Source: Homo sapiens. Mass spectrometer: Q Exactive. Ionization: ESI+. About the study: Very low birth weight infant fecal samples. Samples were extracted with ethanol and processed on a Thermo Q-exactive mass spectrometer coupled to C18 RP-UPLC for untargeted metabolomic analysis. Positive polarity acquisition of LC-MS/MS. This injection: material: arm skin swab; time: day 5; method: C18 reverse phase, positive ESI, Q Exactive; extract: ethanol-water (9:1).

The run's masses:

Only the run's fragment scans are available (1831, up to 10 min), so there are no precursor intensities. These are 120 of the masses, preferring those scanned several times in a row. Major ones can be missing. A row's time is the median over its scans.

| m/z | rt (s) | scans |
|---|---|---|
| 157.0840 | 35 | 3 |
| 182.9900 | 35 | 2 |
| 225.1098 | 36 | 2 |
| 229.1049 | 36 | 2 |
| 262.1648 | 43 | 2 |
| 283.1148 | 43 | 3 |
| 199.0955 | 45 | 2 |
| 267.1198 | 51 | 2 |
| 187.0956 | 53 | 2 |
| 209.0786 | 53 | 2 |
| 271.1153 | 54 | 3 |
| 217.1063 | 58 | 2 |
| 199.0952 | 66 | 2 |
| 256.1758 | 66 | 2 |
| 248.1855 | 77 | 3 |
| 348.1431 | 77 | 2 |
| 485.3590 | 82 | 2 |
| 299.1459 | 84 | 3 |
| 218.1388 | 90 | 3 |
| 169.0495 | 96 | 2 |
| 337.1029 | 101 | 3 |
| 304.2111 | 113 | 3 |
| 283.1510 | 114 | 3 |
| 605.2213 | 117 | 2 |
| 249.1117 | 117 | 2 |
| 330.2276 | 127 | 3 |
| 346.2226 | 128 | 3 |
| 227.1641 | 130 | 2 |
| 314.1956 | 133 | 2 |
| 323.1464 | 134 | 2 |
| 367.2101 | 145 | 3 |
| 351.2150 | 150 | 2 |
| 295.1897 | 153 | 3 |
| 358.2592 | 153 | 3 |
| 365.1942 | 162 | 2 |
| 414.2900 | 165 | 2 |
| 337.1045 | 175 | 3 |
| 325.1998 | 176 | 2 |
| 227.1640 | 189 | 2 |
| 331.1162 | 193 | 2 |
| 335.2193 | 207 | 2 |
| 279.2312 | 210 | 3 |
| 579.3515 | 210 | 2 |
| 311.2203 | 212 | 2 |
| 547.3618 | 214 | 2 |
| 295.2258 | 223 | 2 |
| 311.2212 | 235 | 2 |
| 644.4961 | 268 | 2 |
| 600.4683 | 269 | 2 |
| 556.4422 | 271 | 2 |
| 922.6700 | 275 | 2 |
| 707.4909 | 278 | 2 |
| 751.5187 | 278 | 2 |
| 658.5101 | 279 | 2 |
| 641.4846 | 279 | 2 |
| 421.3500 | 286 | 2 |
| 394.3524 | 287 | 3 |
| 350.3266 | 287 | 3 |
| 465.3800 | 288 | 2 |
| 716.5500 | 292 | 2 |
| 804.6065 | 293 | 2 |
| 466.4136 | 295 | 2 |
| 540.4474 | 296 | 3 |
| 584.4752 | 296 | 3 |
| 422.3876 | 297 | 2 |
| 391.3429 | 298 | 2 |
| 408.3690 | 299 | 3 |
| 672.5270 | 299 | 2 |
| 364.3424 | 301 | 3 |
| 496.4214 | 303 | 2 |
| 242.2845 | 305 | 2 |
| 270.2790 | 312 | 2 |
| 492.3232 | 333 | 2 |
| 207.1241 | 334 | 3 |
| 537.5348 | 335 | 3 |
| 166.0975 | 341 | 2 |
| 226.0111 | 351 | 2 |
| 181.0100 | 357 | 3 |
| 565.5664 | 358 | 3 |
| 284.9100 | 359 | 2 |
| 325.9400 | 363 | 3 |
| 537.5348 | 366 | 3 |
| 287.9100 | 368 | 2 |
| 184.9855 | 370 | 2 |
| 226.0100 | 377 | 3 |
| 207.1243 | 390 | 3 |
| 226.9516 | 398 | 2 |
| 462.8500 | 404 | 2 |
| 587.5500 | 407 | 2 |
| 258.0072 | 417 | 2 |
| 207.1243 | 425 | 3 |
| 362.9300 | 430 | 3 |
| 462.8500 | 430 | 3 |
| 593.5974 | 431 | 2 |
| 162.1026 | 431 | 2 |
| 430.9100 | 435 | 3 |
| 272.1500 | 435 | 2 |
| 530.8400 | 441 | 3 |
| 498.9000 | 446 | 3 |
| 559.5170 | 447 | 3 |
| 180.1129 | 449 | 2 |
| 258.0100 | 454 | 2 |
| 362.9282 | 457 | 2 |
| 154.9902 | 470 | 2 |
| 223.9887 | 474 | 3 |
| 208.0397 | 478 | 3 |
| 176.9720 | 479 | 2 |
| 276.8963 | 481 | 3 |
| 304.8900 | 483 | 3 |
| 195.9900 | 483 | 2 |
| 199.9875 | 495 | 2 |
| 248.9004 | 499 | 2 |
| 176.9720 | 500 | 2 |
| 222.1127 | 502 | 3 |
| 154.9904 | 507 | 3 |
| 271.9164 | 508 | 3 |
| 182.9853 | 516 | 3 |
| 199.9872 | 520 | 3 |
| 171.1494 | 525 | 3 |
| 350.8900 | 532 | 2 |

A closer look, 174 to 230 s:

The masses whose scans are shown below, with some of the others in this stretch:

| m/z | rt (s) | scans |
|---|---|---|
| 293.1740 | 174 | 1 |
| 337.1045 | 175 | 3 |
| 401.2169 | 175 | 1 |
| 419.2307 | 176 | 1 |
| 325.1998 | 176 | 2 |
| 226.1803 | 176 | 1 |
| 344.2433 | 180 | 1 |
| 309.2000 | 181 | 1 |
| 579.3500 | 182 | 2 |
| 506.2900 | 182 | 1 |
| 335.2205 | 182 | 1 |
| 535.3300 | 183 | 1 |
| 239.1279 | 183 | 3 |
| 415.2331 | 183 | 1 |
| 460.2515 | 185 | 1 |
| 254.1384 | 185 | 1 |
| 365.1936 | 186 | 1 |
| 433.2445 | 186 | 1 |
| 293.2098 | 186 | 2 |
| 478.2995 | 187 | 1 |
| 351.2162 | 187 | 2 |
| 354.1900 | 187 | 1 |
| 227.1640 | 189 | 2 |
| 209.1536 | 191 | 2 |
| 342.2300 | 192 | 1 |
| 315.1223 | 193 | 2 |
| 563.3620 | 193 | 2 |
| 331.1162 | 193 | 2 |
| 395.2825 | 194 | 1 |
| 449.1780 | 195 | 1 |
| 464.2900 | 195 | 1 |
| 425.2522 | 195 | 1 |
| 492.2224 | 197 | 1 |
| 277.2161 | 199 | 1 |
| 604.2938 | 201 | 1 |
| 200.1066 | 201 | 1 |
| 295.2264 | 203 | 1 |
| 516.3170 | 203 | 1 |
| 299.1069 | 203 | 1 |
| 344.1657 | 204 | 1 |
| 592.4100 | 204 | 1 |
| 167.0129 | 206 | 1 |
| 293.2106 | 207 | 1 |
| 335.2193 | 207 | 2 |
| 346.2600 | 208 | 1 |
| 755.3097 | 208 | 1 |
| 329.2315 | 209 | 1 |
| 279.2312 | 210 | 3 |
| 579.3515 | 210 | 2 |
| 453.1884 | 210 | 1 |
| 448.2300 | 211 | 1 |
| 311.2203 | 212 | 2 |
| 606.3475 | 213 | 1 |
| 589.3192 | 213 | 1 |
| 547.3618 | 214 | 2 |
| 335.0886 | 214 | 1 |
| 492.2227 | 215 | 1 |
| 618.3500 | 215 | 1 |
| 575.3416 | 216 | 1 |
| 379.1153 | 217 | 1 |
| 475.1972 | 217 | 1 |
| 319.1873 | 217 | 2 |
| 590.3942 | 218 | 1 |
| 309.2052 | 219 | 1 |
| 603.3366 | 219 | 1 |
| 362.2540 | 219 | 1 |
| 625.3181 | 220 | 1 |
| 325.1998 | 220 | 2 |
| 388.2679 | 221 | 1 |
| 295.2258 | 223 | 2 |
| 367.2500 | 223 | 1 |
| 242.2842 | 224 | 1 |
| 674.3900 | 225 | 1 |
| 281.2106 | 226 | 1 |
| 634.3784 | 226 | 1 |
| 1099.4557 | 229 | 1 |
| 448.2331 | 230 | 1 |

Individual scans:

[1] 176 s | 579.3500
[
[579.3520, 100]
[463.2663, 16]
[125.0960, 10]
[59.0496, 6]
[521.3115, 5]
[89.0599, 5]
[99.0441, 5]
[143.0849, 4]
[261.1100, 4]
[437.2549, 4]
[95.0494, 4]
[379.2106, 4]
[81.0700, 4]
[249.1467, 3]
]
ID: Low-mass fragments fit 143.0849 C11H11+, 89.0599 C4H9O2+, 81.0700 C6H9+, 59.0496 C3H7O+. Possible markers: 89.0599 (polyethylene glycol unit). No formula scored well. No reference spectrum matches.

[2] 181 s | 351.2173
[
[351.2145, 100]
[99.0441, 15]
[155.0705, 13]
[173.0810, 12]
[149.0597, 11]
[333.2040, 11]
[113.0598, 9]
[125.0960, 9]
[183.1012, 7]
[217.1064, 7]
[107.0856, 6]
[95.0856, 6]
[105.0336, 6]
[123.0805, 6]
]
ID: Tentative composition C20H31O5+. This scan alone may not settle the call.
Peak formulas, by exact mass:
- 95.0856 C7H11+
- 99.0441 C5H7O2+
- 105.0336 C7H5O+
- 107.0856 C8H11+
- 113.0598 C6H9O2+
- 123.0805 C8H11O+
- 125.0960 C8H13O+
- 149.0597 C9H9O2+
- 155.0705 C8H11O3+
- 173.0810 C8H13O4+
- 183.1012 C10H15O3+
- 217.1064 C10H17O5+
- 351.2145 C20H31O5+ (precursor)

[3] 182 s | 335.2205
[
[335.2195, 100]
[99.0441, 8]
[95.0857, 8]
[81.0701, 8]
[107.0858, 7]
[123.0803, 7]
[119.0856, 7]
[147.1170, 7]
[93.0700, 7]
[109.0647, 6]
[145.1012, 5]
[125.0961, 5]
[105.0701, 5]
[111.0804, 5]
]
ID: The ion is C20H31O4+. This scan alone may not settle the call.
Peak formulas, by exact mass:
- 81.0701 C6H9+
- 93.0700 C7H9+
- 95.0857 C7H11+
- 99.0441 C5H7O2+
- 105.0701 C8H9+
- 107.0858 C8H11+
- 109.0647 C7H9O+
- 111.0804 C7H11O+
- 119.0856 C9H11+
- 123.0803 C8H11O+
- 125.0961 C8H13O+
- 145.1012 C11H13+
- 147.1170 C11H15+
- 335.2195 C20H31O4+ (precursor)

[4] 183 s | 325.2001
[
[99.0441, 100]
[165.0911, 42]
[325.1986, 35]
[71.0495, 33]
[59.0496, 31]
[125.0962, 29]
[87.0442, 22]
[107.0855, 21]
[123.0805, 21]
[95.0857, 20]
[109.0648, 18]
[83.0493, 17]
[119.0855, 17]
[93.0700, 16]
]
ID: The ion is C18H29O5+.
Peak formulas, by exact mass:
- 59.0496 C3H7O+
- 71.0495 C4H7O+
- 83.0493 C5H7O+
- 87.0442 C4H7O2+
- 93.0700 C7H9+
- 95.0857 C7H11+
- 99.0441 C5H7O2+
- 107.0855 C8H11+
- 109.0648 C7H9O+
- 119.0855 C9H11+
- 123.0805 C8H11O+
- 125.0962 C8H13O+
- 165.0911 C10H13O2+
- 325.1986 C18H29O5+ (precursor)

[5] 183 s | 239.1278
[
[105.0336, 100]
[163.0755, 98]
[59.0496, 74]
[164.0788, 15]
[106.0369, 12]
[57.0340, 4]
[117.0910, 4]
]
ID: Likely formula C13H18O4 ([M+H]+, ion C13H19O4+).
Peak formulas, by exact mass:
- 57.0340 C3H5O+
- 59.0496 C3H7O+
- 105.0336 C7H5O+
- 117.0910 C6H13O2+
- 163.0755 C10H11O2+ loss of C3H8O2
Chance of each structure for C13H18O4 [M+H]+:
- 2-[2-(2-methoxyethoxy)ethoxy]-1-phenylethanone, COCCOCCOCC(=O)c1ccccc1 14%
- 1-(2-hydroxypropoxy)propan-2-yl benzoate, CC(O)COCC(C)OC(=O)c1ccccc1 9%
- not listed 77%

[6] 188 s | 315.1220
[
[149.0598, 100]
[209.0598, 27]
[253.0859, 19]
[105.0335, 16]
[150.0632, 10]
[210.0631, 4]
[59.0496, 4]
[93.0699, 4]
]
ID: Tentatively Diethylene glycol dibenzoate, O=C(OCCOCCOC(=O)c1ccccc1)c1ccccc1 or a related isomer (C18H18O5, [M+H]+).
Peak formulas, by exact mass:
- 59.0496 C3H7O+
- 93.0699 C7H9+
- 105.0335 C7H5O+
- 149.0598 C9H9O2+
- 209.0598 C14H9O2+
- 253.0859 C16H13O3+ loss of C2H6O2

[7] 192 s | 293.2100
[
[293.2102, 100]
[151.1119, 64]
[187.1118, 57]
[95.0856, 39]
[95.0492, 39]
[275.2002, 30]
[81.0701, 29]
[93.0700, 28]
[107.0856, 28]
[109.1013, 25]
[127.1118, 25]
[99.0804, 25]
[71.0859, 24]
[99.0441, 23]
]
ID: The ion is C18H29O3+.
Peak formulas, by exact mass:
- 71.0859 C5H11+
- 81.0701 C6H9+
- 93.0700 C7H9+
- 95.0492 C6H7O+
- 95.0856 C7H11+
- 99.0441 C5H7O2+
- 99.0804 C6H11O+
- 107.0856 C8H11+
- 109.1013 C8H13+
- 127.1118 C8H15O+
- 151.1119 C10H15O+
- 275.2002 C18H27O2+ loss of H2O
- 293.2102 C18H29O3+ (precursor)

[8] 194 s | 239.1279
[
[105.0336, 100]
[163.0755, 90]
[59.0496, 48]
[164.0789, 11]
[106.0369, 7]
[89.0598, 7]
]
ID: Likely formula C13H18O4 ([M+H]+, ion C13H19O4+). Likely class: Benzene and substituted derivatives.
Peak formulas, by exact mass:
- 59.0496 C3H7O+
- 89.0598 C4H9O2+
- 105.0336 C7H5O+
- 163.0755 C10H11O2+ loss of C3H8O2
Chance of each structure for C13H18O4 [M+H]+:
- 1-(2-hydroxypropoxy)propan-2-yl benzoate, CC(O)COCC(C)OC(=O)c1ccccc1 10%
- not listed 90%

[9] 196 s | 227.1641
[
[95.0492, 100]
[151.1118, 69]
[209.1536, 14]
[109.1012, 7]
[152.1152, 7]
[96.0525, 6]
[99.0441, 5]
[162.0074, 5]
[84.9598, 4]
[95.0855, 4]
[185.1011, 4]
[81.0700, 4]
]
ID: The ion is C13H23O3+.
Peak formulas, by exact mass:
- 81.0700 C6H9+
- 95.0492 C6H7O+
- 95.0855 C7H11+
- 99.0441 C5H7O2+
- 109.1012 C8H13+
- 151.1118 C10H15O+ loss of C3H8O2
- 209.1536 C13H21O2+ loss of H2O

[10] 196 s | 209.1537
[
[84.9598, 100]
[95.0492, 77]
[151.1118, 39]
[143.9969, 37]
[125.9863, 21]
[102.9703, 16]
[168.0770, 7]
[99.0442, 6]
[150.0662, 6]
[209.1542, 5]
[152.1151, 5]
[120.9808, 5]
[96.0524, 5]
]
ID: Likely formula C13H20O2 ([M+H]+, ion C13H21O2+). Some main peaks are unassigned, so the spectrum may be mixed.

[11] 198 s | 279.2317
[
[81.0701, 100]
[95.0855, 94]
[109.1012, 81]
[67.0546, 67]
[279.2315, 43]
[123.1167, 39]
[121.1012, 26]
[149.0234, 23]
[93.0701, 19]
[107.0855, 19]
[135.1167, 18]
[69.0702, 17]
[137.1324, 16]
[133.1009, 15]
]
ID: The ion is C18H31O2+. Likely class: Fatty Acyls.
Peak formulas, by exact mass:
- 67.0546 C5H7+
- 69.0702 C5H9+
- 81.0701 C6H9+
- 93.0701 C7H9+
- 95.0855 C7H11+
- 107.0855 C8H11+
- 109.1012 C8H13+
- 121.1012 C9H13+
- 123.1167 C9H15+
- 133.1009 C10H13+
- 135.1167 C10H15+
- 137.1324 C10H17+
- 279.2315 C18H31O2+ (precursor)

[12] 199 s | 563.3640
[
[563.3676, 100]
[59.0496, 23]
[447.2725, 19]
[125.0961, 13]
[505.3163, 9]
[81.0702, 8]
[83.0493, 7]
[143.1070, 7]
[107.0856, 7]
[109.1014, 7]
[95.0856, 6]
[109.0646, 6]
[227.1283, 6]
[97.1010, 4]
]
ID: Low-mass fragments fit 143.1070 C8H15O2+, 109.1014 C8H13+, 107.0856 C8H11+, 97.1010 C7H13+, 95.0856 C7H11+, 81.0702 C6H9+, 59.0496 C3H7O+. No formula scored well. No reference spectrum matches.

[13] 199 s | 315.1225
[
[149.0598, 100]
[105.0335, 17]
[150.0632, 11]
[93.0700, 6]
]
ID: [M+H]+ of C18H18O5, probably Diethylene glycol dibenzoate, O=C(OCCOCCOC(=O)c1ccccc1)c1ccccc1.
Peak formulas, by exact mass:
- 93.0700 C7H9+
- 105.0335 C7H5O+ benzoyl
- 149.0598 C9H9O2+ (*CCOC(=O)c1ccccc1)
Chance of each structure for C18H18O5 [M+H]+:
- Diethylene glycol dibenzoate, O=C(OCCOCCOC(=O)c1ccccc1)c1ccccc1 83%
- not listed 17%

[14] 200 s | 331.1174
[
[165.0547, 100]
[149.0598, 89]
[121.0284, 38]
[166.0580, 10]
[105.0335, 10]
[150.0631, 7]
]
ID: Likely formula C18H18O6 ([M+H]+, ion C18H19O6+). Likely class: Benzene and substituted derivatives.
Peak formulas, by exact mass:
- 105.0335 C7H5O+
- 121.0284 C7H5O2+
- 149.0598 C9H9O2+
- 165.0547 C9H9O3+
Chance of each structure for C18H18O6 [M+H]+:
- O=C(OCCOCCOC(=O)c1ccc(O)cc1)c1ccccc1 (in silico) 15%
- O=C(OCCOCCOC(=O)c1ccccc1O)c1ccccc1 (in silico) 3%
- not listed 82%

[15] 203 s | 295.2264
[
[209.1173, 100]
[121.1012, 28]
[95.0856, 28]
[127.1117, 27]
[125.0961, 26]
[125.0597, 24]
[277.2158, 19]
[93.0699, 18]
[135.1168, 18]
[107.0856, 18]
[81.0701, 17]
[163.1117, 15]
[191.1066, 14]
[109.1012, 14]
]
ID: The ion is C18H31O3+.
Peak formulas, by exact mass:
- 81.0701 C6H9+
- 93.0699 C7H9+
- 95.0856 C7H11+
- 107.0856 C8H11+
- 109.1012 C8H13+
- 121.1012 C9H13+
- 125.0597 C7H9O2+
- 125.0961 C8H13O+
- 127.1117 C8H15O+
- 135.1168 C10H15+
- 163.1117 C11H15O+
- 209.1173 C12H17O3+ loss of C6H14
- 277.2158 C18H29O2+ loss of H2O

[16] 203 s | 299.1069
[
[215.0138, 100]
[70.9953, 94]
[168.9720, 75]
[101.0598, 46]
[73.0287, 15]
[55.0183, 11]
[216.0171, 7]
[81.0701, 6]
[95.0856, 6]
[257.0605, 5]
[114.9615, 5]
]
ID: Low-mass fragments fit 95.0856 C7H11+, 81.0701 C6H9+, 73.0287 C3H5O2+, 55.0183 C3H3O+. No formula scored well. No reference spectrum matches.

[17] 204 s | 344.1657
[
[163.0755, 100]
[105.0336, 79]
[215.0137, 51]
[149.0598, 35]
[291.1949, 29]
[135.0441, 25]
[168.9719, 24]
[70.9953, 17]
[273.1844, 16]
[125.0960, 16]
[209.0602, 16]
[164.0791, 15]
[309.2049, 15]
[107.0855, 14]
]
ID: Low-mass fragments fit 107.0855 C8H11+. Candidate ion formulas, none certain: C23H22NO2+ 0.12. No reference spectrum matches.

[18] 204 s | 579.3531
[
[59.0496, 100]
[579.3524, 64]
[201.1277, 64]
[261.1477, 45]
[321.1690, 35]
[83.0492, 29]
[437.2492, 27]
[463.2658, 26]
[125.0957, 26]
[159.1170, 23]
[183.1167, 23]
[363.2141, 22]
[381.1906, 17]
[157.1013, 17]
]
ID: The ion is C32H51O9+. This scan alone may not settle the call.
Peak formulas, by exact mass:
- 59.0496 C3H7O+
- 83.0492 C5H7O+
- 125.0957 C8H13O+
- 157.1013 C12H13+
- 159.1170 C12H15+
- 183.1167 C14H15+
- 201.1277 C14H17O+
- 261.1477 C16H21O3+
- 321.1690 C18H25O5+
- 381.1906 C20H29O7+
- 579.3524 C32H51O9+ (precursor)

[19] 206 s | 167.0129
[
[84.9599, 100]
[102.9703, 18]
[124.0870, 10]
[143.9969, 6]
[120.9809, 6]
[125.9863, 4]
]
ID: Probably not a sample metabolite as such: calcium adduct ion, CaC5H7N2O2+.

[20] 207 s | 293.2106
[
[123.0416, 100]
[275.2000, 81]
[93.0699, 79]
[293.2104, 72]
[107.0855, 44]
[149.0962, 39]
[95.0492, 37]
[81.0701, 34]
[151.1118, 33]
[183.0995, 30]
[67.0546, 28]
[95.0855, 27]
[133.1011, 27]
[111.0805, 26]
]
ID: The ion is C18H29O3+. Likely class: Fatty Acyls.
Peak formulas, by exact mass:
- 67.0546 C5H7+
- 81.0701 C6H9+
- 93.0699 C7H9+
- 95.0492 C6H7O+
- 95.0855 C7H11+
- 107.0855 C8H11+
- 111.0805 C7H11O+
- 133.1011 C10H13+
- 149.0962 C10H13O+
- 151.1118 C10H15O+
- 275.2000 C18H27O2+ loss of H2O
- 293.2104 C18H29O3+ (precursor)

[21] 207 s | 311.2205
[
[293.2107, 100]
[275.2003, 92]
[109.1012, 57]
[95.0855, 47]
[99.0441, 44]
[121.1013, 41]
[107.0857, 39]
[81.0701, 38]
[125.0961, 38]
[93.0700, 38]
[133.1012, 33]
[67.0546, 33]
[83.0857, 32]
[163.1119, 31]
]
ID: The ion is C18H31O4+.
Peak formulas, by exact mass:
- 67.0546 C5H7+
- 81.0701 C6H9+
- 83.0857 C6H11+
- 93.0700 C7H9+
- 95.0855 C7H11+
- 99.0441 C5H7O2+
- 107.0857 C8H11+
- 109.1012 C8H13+
- 121.1013 C9H13+
- 125.0961 C8H13O+
- 133.1012 C10H13+
- 163.1119 C11H15O+
- 275.2003 C18H27O2+ loss of 2 H2O
- 293.2107 C18H29O3+ loss of H2O

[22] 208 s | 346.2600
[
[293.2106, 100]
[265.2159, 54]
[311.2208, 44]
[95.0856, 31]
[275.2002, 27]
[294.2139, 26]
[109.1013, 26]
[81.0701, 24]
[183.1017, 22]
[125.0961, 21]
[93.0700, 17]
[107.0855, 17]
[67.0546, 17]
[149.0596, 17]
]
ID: Likely formula C18H32O5 ([M+NH4]+, ion C18H36NO5+).
Peak formulas, by exact mass:
- 67.0546 C5H7+
- 81.0701 C6H9+
- 93.0700 C7H9+
- 95.0856 C7H11+
- 107.0855 C8H11+
- 109.1013 C8H13+
- 125.0961 C8H13O+
- 149.0596 C9H9O2+
- 183.1017 C10H15O3+
- 265.2159 C17H29O2+
- 275.2002 C18H27O2+
- 293.2106 C18H29O3+ loss of 2 H2O + NH3
- 311.2208 C18H31O4+ loss of H2O + NH3

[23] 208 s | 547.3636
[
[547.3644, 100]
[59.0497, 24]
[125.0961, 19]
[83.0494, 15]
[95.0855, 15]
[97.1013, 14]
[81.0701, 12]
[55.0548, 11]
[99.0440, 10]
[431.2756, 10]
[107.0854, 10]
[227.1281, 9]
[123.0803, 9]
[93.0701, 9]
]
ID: Tentative composition C30H52NaO7+. This spectrum alone may not be enough to confirm it.
Peak formulas, by exact mass:
- 55.0548 C4H7+
- 59.0497 C3H7O+
- 81.0701 C6H9+
- 83.0494 C5H7O+
- 93.0701 C7H9+
- 95.0855 C7H11+
- 97.1013 C7H13+
- 99.0440 C5H7O2+
- 107.0854 C8H11+
- 123.0803 C8H11O+
- 125.0961 C8H13O+
- 227.1281 C12H19O4+
- 431.2756 C24H40NaO5+
- 547.3644 C30H52NaO7+ (precursor)

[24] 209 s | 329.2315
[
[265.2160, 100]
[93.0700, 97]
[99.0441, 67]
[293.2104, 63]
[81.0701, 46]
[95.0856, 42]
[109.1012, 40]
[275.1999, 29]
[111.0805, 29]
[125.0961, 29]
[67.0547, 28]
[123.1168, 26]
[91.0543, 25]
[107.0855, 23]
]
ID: Elutes with scan 22, and together they fit one molecule, C18H32O5, as [M+NH4]+ there and [M+H]+ here. The ion is then C18H33O5+.
Peak formulas, by exact mass:
- 67.0547 C5H7+
- 81.0701 C6H9+
- 91.0543 C7H7+
- 93.0700 C7H9+
- 95.0856 C7H11+
- 99.0441 C5H7O2+
- 107.0855 C8H11+
- 109.1012 C8H13+
- 111.0805 C7H11O+
- 123.1168 C9H15+
- 125.0961 C8H13O+
- 265.2160 C17H29O2+ loss of CH2O2 + H2O
- 275.1999 C18H27O2+ loss of 3 H2O
- 293.2104 C18H29O3+ loss of 2 H2O

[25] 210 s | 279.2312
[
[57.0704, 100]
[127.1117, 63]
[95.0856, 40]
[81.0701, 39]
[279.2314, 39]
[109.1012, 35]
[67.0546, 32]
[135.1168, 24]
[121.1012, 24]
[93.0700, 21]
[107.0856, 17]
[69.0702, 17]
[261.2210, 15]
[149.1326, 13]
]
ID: The ion is C18H31O2+.
Peak formulas, by exact mass:
- 57.0704 C4H9+
- 67.0546 C5H7+
- 69.0702 C5H9+
- 81.0701 C6H9+
- 93.0700 C7H9+
- 95.0856 C7H11+
- 107.0856 C8H11+
- 109.1012 C8H13+
- 121.1012 C9H13+
- 127.1117 C8H15O+
- 135.1168 C10H15+
- 149.1326 C11H17+
- 261.2210 C18H29O+ loss of H2O
- 279.2314 C18H31O2+ (precursor)

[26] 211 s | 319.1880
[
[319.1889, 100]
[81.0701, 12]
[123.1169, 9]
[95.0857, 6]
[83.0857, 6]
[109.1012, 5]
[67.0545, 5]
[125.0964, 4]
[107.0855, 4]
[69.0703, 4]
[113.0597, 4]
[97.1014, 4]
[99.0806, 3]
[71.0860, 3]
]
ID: Likely formula C17H28O4 ([M+Na]+, ion C17H28NaO4+).
Peak formulas, by exact mass:
- 67.0545 C5H7+
- 69.0703 C5H9+
- 71.0860 C5H11+
- 81.0701 C6H9+
- 83.0857 C6H11+
- 95.0857 C7H11+
- 97.1014 C7H13+
- 99.0806 C6H11O+
- 107.0855 C8H11+
- 109.1012 C8H13+
- 113.0597 C6H9O2+
- 123.1169 C9H15+
- 125.0964 C8H13O+
- 319.1889 C17H28NaO4+ (precursor)

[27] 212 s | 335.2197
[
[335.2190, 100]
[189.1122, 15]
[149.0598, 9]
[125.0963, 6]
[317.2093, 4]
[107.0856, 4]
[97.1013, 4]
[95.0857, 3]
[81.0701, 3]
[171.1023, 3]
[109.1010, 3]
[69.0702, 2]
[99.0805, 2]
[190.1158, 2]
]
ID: Likely formula C18H32O4 ([M+Na]+, ion C18H32NaO4+). This scan alone may not settle the call.
Peak formulas, by exact mass:
- 69.0702 C5H9+
- 81.0701 C6H9+
- 95.0857 C7H11+
- 97.1013 C7H13+
- 99.0805 C6H11O+
- 107.0856 C8H11+
- 109.1010 C8H13+
- 125.0963 C8H13O+
- 149.0598 C9H9O2+
- 171.1023 C9H15O3+
- 189.1122 C9H17O4+
- 317.2093 C18H30NaO3+ loss of H2O
- 335.2190 C18H32NaO4+ (precursor)

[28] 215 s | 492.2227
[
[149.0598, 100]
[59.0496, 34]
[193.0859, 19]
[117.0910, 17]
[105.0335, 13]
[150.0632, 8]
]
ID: Likely formula C25H30O9 ([M+NH4]+, ion C25H34NO9+). Likely class: Benzene and substituted derivatives.
Peak formulas, by exact mass:
- 59.0496 C3H7O+
- 105.0335 C7H5O+
- 117.0910 C6H13O2+
- 149.0598 C9H9O2+
- 193.0859 C11H13O3+

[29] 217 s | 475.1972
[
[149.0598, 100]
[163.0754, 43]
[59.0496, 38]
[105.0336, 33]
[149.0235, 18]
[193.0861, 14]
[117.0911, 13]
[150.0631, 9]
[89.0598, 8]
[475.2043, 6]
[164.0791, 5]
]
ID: Appears at about the same time as scan 28, and together they fit one molecule, C25H30O9, as [M+NH4]+ there and [M+H]+ here. Tentatively O=C(OCCOCCOCCOCCOCCOC(=O)c1ccccc1)C(=O)c1ccccc1 or a related isomer (C25H30O9, [M+H]+).
Peak formulas, by exact mass:
- 59.0496 C3H7O+
- 89.0598 C4H9O2+
- 105.0336 C7H5O+
- 117.0911 C6H13O2+
- 149.0235 C8H5O3+
- 149.0598 C9H9O2+
- 163.0754 C10H11O2+
- 193.0861 C11H13O3+
Chance of each structure for C25H30O9 [M+H]+:
- O=C(OCCOCCOCCOCCOCCOC(=O)c1ccccc1)C(=O)c1ccccc1 16%
- not listed 84%

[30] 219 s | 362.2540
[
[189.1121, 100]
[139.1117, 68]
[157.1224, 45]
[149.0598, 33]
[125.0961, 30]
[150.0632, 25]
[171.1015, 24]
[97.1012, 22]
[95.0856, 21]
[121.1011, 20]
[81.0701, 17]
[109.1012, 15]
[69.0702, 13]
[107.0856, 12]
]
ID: Likely formula C18H32O6 ([M+NH4]+, ion C18H36NO6+).
Peak formulas, by exact mass:
- 69.0702 C5H9+
- 81.0701 C6H9+
- 95.0856 C7H11+
- 97.1012 C7H13+
- 107.0856 C8H11+
- 109.1012 C8H13+
- 121.1011 C9H13+
- 125.0961 C8H13O+
- 139.1117 C9H15O+
- 149.0598 C9H9O2+
- 157.1224 C9H17O2+
- 171.1015 C9H15O3+
- 189.1121 C9H17O4+

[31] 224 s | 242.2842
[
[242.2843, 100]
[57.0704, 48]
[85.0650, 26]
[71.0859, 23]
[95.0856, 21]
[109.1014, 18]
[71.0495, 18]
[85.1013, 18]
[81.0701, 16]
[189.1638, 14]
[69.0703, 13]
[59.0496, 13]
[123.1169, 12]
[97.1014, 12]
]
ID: The ion is C16H36N+.

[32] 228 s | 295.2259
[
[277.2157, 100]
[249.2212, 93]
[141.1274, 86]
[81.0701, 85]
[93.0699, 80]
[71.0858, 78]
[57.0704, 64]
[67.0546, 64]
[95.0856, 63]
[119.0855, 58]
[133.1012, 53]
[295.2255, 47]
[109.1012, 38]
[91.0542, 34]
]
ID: The ion is C18H31O3+.
Peak formulas, by exact mass:
- 57.0704 C4H9+
- 67.0546 C5H7+
- 71.0858 C5H11+
- 81.0701 C6H9+
- 91.0542 C7H7+
- 93.0699 C7H9+
- 95.0856 C7H11+
- 109.1012 C8H13+
- 119.0855 C9H11+
- 133.1012 C10H13+
- 141.1274 C9H17O+
- 249.2212 C17H29O+ loss of CH2O2
- 277.2157 C18H29O2+ loss of H2O
- 295.2255 C18H31O3+ (precursor)

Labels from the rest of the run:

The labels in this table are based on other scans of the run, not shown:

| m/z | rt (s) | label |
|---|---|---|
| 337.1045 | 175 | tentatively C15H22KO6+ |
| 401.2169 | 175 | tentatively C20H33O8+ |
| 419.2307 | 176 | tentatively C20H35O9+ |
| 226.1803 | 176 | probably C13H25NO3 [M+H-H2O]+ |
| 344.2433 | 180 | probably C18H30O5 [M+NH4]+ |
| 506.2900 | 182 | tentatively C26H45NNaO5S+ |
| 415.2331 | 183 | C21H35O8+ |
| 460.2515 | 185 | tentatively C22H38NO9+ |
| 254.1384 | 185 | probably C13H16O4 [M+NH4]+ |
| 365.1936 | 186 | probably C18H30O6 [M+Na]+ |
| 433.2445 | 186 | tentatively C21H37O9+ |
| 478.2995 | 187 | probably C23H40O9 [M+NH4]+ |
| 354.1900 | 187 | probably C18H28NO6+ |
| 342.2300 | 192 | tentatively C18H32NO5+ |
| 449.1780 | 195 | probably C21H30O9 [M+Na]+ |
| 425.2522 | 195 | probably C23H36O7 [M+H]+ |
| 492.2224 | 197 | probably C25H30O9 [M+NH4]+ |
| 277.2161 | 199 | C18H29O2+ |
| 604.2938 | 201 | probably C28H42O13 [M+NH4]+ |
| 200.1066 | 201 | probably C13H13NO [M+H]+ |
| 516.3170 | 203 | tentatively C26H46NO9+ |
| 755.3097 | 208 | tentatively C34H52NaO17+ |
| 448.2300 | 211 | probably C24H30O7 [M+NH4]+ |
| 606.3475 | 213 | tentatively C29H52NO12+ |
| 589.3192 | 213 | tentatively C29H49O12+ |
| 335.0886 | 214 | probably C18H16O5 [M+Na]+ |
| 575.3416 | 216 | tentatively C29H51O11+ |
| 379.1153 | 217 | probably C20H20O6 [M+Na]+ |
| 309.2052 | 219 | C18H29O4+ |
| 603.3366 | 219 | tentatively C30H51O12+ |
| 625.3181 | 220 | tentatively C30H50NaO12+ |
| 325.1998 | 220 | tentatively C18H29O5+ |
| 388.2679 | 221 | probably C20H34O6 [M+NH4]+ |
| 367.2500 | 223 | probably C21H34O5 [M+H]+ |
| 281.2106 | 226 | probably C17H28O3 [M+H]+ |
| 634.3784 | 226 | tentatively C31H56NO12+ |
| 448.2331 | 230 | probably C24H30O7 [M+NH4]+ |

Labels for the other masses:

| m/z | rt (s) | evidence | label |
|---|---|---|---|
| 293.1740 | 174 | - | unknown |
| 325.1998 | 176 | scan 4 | C18H29O5+ |
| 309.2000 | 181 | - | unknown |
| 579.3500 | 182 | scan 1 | unknown |
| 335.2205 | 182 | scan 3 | probably C20H31O4+ |
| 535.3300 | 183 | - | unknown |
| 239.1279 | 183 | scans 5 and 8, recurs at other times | probably C13H18O4 [M+H]+ (perhaps background, or a peak's tail) |
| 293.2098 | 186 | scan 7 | C18H29O3+ |
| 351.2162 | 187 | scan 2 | tentatively C20H31O5+ |
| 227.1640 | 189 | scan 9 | C13H23O3+ |
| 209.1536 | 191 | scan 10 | probably C13H20O2 [M+H]+ (the spectrum may be mixed) |
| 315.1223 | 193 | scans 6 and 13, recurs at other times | likely Diethylene glycol dibenzoate, C18H18O5 [M+H]+, usually a lab contaminant (perhaps background, or a peak's tail) |
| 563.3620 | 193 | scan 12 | unknown |
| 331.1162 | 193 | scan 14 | probably C18H18O6 [M+H]+ |
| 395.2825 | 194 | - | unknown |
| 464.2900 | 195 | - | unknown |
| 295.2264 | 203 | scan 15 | C18H31O3+ |
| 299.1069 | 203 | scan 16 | unknown |
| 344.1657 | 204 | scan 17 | unknown |
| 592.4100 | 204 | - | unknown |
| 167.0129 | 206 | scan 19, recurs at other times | probably a calcium adduct ion (perhaps background, or a peak's tail) |
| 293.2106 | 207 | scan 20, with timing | probably [M+H-2H2O]+ of the molecule that gives 329.2315 (C18H32O5) |
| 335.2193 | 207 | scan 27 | probably C18H32O4 [M+Na]+ |
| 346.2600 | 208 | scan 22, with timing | probably [M+NH4]+ of the molecule that gives 329.2315 (C18H32O5) |
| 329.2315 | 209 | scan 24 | probably C18H32O5 [M+H]+ |
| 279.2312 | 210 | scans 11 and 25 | C18H31O2+ |
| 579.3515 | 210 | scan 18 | probably C32H51O9+ |
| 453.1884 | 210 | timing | probably [M+Na]+ of the molecule that gives 448.2300 (C24H30O7) |
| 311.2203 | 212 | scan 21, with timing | probably [M+H-H2O]+ of the molecule that gives 329.2315 (C18H32O5) |
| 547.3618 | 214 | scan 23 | tentatively C30H52NaO7+ |
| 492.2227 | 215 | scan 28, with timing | probably [M+NH4]+ of the molecule that gives 475.1972 (C25H30O9), usually a lab contaminant |
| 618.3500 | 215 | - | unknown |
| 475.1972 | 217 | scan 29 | tentatively O=C(OCCOCCOCCOCCOCCOC(=O)c1ccccc1)C(=O)c1ccccc1 or an isomer, C25H30O9 [M+H]+, usually a lab contaminant |
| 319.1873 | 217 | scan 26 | probably C17H28O4 [M+Na]+ |
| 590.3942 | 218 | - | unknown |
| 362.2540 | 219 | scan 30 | probably C18H32O6 [M+NH4]+ |
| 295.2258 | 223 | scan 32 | C18H31O3+ |
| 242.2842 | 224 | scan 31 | probably C16H36N+ |
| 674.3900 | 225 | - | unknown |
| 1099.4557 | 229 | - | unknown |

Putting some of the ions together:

- At 209 s, 4 masses probably come from one molecule, C18H32O5: 329.2315 [M+H]+, 346.2600 [M+NH4]+, 311.2203 [M+H-H2O]+ and 293.2106 [M+H-2H2O]+.
- At 211 s, 2 masses probably come from one molecule, C24H30O7: 448.2300 [M+NH4]+ and 453.1884 [M+Na]+.
- At 217 s, 2 masses probably come from one molecule, tentatively O=C(OCCOCCOCCOCCOCCOC(=O)c1ccccc1)C(=O)c1ccccc1 or an isomer (C25H30O9), usually a lab contaminant: 475.1972 [M+H]+ and 492.2227 [M+NH4]+.